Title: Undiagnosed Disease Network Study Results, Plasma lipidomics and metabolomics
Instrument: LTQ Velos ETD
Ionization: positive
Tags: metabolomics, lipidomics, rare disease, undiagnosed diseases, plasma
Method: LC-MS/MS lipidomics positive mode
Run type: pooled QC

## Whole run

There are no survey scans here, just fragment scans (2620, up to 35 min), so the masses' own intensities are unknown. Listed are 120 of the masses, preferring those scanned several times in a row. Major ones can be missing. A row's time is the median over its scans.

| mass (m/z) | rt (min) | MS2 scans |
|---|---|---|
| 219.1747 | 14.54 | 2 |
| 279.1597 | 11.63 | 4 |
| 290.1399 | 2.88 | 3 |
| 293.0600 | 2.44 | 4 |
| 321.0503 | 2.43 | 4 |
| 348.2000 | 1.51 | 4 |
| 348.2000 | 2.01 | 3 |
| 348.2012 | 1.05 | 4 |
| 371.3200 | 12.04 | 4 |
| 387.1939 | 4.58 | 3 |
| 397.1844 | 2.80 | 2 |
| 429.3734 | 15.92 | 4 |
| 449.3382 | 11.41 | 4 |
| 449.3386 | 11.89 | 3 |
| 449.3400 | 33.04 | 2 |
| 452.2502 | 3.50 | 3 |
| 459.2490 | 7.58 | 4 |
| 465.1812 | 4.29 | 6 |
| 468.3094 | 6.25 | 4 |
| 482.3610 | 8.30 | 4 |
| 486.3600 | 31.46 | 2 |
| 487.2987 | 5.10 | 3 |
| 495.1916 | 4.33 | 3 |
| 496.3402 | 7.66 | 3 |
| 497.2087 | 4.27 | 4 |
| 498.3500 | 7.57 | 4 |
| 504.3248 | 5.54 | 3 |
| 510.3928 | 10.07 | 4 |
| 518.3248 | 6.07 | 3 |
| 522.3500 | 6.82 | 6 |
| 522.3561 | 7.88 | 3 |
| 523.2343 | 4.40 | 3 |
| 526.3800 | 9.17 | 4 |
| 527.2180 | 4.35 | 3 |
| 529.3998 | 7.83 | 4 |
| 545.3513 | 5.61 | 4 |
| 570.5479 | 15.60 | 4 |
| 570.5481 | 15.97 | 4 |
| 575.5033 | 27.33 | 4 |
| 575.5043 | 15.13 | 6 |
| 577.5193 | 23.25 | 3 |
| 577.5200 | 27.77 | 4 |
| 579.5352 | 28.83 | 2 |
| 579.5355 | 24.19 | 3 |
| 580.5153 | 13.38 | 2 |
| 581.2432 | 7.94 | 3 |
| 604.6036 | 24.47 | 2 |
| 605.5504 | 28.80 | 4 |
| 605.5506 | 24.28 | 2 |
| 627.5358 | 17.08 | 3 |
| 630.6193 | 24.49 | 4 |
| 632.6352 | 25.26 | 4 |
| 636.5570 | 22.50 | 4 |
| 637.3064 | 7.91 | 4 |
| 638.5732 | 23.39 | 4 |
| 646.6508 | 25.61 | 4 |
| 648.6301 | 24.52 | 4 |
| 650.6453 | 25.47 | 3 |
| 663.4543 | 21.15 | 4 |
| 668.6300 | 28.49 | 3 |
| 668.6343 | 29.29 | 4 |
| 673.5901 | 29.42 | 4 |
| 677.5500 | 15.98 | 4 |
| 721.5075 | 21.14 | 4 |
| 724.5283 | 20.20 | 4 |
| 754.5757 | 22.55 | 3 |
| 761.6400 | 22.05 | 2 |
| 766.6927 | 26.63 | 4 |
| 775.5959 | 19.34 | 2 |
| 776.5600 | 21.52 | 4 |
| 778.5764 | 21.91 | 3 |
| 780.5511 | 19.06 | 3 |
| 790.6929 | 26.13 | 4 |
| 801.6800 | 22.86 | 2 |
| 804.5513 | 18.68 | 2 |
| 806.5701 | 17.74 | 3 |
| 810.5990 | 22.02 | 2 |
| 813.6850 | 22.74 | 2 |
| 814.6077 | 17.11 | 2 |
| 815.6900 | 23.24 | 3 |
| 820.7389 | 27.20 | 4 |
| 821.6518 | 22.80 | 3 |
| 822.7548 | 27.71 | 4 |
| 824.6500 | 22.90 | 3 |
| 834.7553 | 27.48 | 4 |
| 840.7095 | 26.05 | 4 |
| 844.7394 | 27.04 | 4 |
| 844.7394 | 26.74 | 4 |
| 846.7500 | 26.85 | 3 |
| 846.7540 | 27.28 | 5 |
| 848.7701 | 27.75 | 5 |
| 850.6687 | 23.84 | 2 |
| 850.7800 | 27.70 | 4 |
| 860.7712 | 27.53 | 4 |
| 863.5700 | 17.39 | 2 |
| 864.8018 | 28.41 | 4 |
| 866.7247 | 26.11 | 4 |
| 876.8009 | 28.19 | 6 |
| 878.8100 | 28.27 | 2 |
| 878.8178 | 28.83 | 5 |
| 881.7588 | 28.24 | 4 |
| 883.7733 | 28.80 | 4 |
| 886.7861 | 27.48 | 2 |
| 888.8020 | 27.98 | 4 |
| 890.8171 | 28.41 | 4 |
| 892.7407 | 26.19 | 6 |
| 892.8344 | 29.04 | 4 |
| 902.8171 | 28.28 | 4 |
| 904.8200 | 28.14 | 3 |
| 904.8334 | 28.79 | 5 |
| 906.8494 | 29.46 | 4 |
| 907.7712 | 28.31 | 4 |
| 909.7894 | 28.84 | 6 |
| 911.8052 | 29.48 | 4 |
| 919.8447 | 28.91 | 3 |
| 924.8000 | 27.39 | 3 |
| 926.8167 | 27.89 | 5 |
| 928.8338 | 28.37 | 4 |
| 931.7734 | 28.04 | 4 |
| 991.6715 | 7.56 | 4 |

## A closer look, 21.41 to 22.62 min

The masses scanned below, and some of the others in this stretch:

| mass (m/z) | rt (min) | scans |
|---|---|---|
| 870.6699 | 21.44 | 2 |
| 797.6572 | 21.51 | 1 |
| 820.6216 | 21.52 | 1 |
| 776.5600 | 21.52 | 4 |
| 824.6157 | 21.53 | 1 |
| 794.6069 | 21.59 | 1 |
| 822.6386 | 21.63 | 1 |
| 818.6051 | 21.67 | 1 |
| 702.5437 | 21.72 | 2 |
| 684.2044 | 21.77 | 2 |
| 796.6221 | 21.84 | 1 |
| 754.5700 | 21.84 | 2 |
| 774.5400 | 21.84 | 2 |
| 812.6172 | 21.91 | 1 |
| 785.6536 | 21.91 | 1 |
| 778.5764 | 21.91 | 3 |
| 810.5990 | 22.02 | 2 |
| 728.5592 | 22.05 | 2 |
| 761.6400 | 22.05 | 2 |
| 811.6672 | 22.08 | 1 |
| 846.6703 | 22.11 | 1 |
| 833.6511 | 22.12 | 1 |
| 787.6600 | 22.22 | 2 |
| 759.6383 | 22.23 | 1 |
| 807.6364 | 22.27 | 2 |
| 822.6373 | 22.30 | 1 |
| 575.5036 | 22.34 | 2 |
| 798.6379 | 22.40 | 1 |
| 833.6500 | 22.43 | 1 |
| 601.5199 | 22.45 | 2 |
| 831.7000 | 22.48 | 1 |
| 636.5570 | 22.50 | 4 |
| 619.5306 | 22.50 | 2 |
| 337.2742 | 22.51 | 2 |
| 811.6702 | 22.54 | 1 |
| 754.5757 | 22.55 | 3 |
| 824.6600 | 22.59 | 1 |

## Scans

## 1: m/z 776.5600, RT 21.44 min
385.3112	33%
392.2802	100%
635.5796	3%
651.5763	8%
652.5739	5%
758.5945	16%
A weak lead: PE 40:5, C45H80NO8P, [M+H-H2O]+. Estimated probability 0.58.
Assigned peaks:
  385.3112 = C26H41O2+
  392.2802 = C23H38NO4+

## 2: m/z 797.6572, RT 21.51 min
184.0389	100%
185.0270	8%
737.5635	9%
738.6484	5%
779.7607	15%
A weak lead: SM 41:3;O2, C46H89N2O6P, [M+H]+. This scan alone may not settle the call. Estimated probability 0.51.
Assigned peaks:
  184.0389 = C11H6NO2+

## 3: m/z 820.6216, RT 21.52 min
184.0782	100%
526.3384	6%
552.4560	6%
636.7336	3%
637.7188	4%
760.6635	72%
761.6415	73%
Ion formula probably C48H87NO7P+. Some main peaks are unassigned, so the spectrum may be mixed.

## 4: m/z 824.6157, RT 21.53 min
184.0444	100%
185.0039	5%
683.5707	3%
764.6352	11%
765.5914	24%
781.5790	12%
Ion formula probably C47H87NO8P+.
Assigned peaks:
  781.5790 = C45H82O8P+ (C2H5N lost)

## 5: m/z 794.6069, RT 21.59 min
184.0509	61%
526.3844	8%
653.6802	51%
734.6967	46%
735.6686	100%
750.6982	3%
Ion formula probably C46H85NO7P+. This scan alone may not settle the call. Some main peaks are unassigned, so the spectrum may be mixed.

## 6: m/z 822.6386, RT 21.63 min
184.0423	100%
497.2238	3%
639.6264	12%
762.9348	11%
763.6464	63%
Ion formula probably C48H89NO7P+. This scan alone may not settle the call.

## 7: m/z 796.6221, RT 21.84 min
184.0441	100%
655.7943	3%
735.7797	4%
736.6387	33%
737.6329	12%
A weak lead: PC 38:2, C46H88NO8P, [M+H-H2O]+. This scan alone may not settle the call. Estimated probability 0.66.

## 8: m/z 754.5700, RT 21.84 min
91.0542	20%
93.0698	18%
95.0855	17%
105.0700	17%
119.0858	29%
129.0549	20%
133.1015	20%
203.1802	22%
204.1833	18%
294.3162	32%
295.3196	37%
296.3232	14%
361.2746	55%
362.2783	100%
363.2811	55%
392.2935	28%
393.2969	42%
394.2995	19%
Small ions: 133.1015 C10H13+, 129.0549 C6H9O3+, 119.0858 C9H11+, 105.0700 C8H9+, 95.0855 C7H11+, 93.0698 C7H9+, 91.0542 C7H7+.

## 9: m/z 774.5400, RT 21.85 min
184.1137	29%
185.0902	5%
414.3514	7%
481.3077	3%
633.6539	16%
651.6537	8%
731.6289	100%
Ion formula probably C43H78NNaO7P+. This scan alone may not settle the call. Some main peaks are unassigned, so the spectrum may be mixed.

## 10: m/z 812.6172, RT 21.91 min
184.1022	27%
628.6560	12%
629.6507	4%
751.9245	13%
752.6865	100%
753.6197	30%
Ion formula probably C46H87NO8P+. Some main peaks are unassigned, so the spectrum may be mixed.

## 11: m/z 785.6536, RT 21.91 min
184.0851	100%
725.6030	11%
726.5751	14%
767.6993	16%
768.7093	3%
Probably SM 40:2;O2, C45H89N2O6P, as [M+H]+. This scan alone may not settle the call. Estimated probability 0.76.
Assigned peaks:
  184.0851 = C8H12N2O3+•

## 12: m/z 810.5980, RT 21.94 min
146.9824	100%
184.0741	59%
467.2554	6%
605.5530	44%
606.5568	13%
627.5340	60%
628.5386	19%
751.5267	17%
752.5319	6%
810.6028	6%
Ion formula C44H86NNaO8P+; adduct and structure open. This scan alone may not settle the call. Estimated probability 0.92.
Assigned peaks:
  146.9824 = C2H5NaO4P+
  467.2554 = C23H41NaO6P+
  605.5530 = C39H73O4+
  751.5267 = C41H77NaO8P+ (C3H9N lost)
  810.6028 = C44H86NNaO8P+ precursor

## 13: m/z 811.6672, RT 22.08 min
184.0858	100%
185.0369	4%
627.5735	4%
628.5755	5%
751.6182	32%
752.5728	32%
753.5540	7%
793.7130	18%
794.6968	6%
C47H92N2O6P+; most likely C47H91N2O6P as [M+H]+. No structure assigned. This scan alone may not settle the call. Estimated probability 0.74.
Assigned peaks:
  627.5735 = C42H75O3+

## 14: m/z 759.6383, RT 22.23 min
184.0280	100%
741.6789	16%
Ion formula probably C43H88N2O6P+. This scan alone may not settle the call.

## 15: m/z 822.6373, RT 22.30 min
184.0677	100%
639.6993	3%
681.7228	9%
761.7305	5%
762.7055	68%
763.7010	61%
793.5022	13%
Ion formula probably C48H89NO7P+. This scan alone may not settle the call. Some main peaks are unassigned, so the spectrum may be mixed.

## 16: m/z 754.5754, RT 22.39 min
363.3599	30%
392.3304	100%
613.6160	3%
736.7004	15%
Ion formula probably C43H81NO7P+. Estimated probability 0.82. Likely class: Glycerophospholipids. This scan alone may not settle the call.

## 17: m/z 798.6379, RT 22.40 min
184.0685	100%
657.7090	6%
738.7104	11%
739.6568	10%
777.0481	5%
Ion formula C46H89NO7P+; adduct and structure open. Some main peaks are unassigned, so the spectrum may be mixed.

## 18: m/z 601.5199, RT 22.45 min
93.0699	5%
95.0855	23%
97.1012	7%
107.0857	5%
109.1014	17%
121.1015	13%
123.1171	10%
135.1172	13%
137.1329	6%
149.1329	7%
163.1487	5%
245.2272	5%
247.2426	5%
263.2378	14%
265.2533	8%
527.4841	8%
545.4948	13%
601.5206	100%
Ion formula probably C39H69O4+. Estimated probability 0.85.
Assigned peaks:
  93.0699 = C7H9+
  95.0855 = C7H11+
  97.1012 = C7H13+
  107.0857 = C8H11+
  109.1014 = C8H13+
  121.1015 = C9H13+
  123.1171 = C9H15+
  135.1172 = C10H15+
  137.1329 = C10H17+
  149.1329 = C11H17+
  163.1487 = C12H19+
  245.2272 = C18H29+
  247.2426 = C18H31+
  263.2378 = C18H31O+
  265.2533 = C18H33O+
  527.4841 = C36H63O2+ (C3H6O2 lost)
  545.4948 = C36H65O3+ (C3H4O lost)
  601.5206 = C39H69O4+ precursor

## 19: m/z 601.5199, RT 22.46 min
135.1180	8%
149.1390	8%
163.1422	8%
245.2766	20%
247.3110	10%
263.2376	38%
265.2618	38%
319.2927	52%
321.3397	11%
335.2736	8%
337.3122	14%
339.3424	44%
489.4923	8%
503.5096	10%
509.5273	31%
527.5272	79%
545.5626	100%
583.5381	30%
Ion formula probably C39H69O4+. Some main peaks are unassigned, so the spectrum may be mixed.

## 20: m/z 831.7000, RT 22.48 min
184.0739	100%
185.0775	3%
C47H96N2O7P+; most likely C47H95N2O7P as [M+H]+. No structure assigned. Estimated probability 0.85.
Assigned peaks:
  184.0739 = C5H15NO4P+

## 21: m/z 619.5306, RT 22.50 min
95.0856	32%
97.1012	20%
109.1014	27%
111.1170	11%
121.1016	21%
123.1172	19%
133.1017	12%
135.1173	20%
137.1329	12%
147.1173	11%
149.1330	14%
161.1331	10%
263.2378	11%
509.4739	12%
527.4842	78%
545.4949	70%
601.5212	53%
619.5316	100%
C39H71O5+; most likely C39H70O5 as [M+H]+. No structure assigned. Estimated probability 0.85.
Assigned peaks:
  95.0856 = C7H11+
  97.1012 = C7H13+
  109.1014 = C8H13+
  111.1170 = C8H15+
  121.1016 = C9H13+
  123.1172 = C9H15+
  133.1017 = C10H13+
  135.1173 = C10H15+
  137.1329 = C10H17+
  147.1173 = C11H15+
  149.1330 = C11H17+
  161.1331 = C12H17+
  263.2378 = C18H31O+
  509.4739 = C36H61O+
  527.4842 = C36H63O2+ (C3H8O3 lost)
  545.4949 = C36H65O3+ (C3H6O2 lost)
  601.5212 = C39H69O4+ (H2O lost)
  619.5316 = C39H71O5+ precursor

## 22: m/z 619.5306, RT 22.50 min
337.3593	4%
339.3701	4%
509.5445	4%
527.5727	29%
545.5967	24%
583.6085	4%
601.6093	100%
Reads as inorganic or metal-containing ion. Estimated probability 0.80.

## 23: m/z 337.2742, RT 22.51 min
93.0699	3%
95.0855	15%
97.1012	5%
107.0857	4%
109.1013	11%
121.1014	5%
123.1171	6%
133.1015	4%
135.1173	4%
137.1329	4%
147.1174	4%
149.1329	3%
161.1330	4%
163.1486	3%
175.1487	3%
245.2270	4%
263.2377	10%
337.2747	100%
A weak lead: MG 18:2, C21H38O4, [M+H-H2O]+. Estimated probability 0.65.
Assigned peaks:
  93.0699 = C7H9+
  95.0855 = C7H11+
  97.1012 = C7H13+
  107.0857 = C8H11+
  109.1013 = C8H13+
  121.1014 = C9H13+
  123.1171 = C9H15+
  133.1015 = C10H13+
  135.1173 = C10H15+
  137.1329 = C10H17+
  147.1174 = C11H15+
  149.1329 = C11H17+
  161.1330 = C12H17+
  163.1486 = C12H19+
  175.1487 = C13H19+
  245.2270 = C18H29+ (C3H8O3 lost)
  263.2377 = C18H31O+ (C3H6O2 lost)
  337.2747 = C21H37O3+ precursor

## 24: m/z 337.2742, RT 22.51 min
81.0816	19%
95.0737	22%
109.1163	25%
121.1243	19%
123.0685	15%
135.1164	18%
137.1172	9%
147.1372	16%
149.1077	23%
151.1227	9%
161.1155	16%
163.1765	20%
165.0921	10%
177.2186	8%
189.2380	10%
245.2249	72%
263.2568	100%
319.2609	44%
Ion formula probably C21H37O3+.

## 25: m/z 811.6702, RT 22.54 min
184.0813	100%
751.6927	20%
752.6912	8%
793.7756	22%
Ion formula probably C47H92N2O6P+. This scan alone may not settle the call.

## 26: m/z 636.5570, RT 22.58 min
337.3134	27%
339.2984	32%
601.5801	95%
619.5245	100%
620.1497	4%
Elutes with scan 21, and together they fit one molecule, C39H70O5, as [M+H]+ there and [M+NH4]+ here. From this scan alone: Reads as inorganic or metal-containing ion. Estimated probability 0.80.

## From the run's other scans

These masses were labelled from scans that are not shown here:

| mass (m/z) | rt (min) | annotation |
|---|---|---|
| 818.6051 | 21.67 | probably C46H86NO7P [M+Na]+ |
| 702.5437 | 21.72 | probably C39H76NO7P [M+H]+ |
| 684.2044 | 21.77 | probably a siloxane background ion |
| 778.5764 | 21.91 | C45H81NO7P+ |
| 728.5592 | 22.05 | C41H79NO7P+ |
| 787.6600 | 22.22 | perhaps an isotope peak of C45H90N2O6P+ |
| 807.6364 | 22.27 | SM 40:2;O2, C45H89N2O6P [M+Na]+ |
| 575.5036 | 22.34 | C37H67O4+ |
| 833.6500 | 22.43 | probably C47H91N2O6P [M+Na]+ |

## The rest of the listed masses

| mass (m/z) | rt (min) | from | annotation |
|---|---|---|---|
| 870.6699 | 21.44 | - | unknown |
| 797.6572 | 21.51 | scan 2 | tentatively SM 41:3;O2, C46H89N2O6P [M+H]+ |
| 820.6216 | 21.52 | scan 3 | tentatively C48H87NO7P+ (the spectrum may be mixed) |
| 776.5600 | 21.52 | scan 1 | tentatively PE 40:5, C45H80NO8P [M+H-H2O]+ |
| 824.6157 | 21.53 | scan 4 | tentatively C47H87NO8P+ |
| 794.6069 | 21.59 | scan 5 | tentatively C46H85NO7P+ (the spectrum may be mixed) |
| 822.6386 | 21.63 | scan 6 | tentatively C48H89NO7P+ |
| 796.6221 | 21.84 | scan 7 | tentatively PC 38:2, C46H88NO8P [M+H-H2O]+ |
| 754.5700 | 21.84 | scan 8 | unknown |
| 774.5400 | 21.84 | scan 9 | tentatively C43H78NNaO7P+ (the spectrum may be mixed) |
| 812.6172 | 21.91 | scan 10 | tentatively C46H87NO8P+ (the spectrum may be mixed) |
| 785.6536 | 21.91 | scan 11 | likely SM 40:2;O2, C45H89N2O6P [M+H]+ |
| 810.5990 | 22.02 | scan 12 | probably C44H86NNaO8P+ |
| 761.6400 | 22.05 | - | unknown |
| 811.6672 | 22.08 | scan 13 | probably C47H91N2O6P [M+H]+ |
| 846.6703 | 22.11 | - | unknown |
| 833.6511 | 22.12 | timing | probably [M+Na]+ of the molecule that gives 811.6672 (C47H91N2O6P) |
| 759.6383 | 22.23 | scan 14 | tentatively C43H88N2O6P+ |
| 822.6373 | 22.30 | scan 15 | tentatively C48H89NO7P+ (the spectrum may be mixed) |
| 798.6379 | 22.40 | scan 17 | probably C46H89NO7P+ (the spectrum may be mixed) |
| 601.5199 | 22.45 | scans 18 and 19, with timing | probably [M+H-H2O]+ of the molecule that gives 619.5306 (C39H70O5) |
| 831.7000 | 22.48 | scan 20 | probably C47H95N2O7P [M+H]+ |
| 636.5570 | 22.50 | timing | probably [M+NH4]+ of the molecule that gives 619.5306 (C39H70O5) |
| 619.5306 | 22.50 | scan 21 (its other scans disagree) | probably C39H70O5 [M+H]+ |
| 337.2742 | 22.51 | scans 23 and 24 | tentatively MG 18:2, C21H38O4 [M+H-H2O]+ |
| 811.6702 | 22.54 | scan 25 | tentatively C47H92N2O6P+ |
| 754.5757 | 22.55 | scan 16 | tentatively C43H81NO7P+ |
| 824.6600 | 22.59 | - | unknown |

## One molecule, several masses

- At 22.08 min, 2 masses probably come from one molecule, C47H91N2O6P: 811.6672 [M+H]+ and 833.6511 [M+Na]+.
- At 22.50 min, 3 masses probably come from one molecule, C39H70O5: 619.5306 [M+H]+, 636.5570 [M+NH4]+ and 601.5199 [M+H-H2O]+.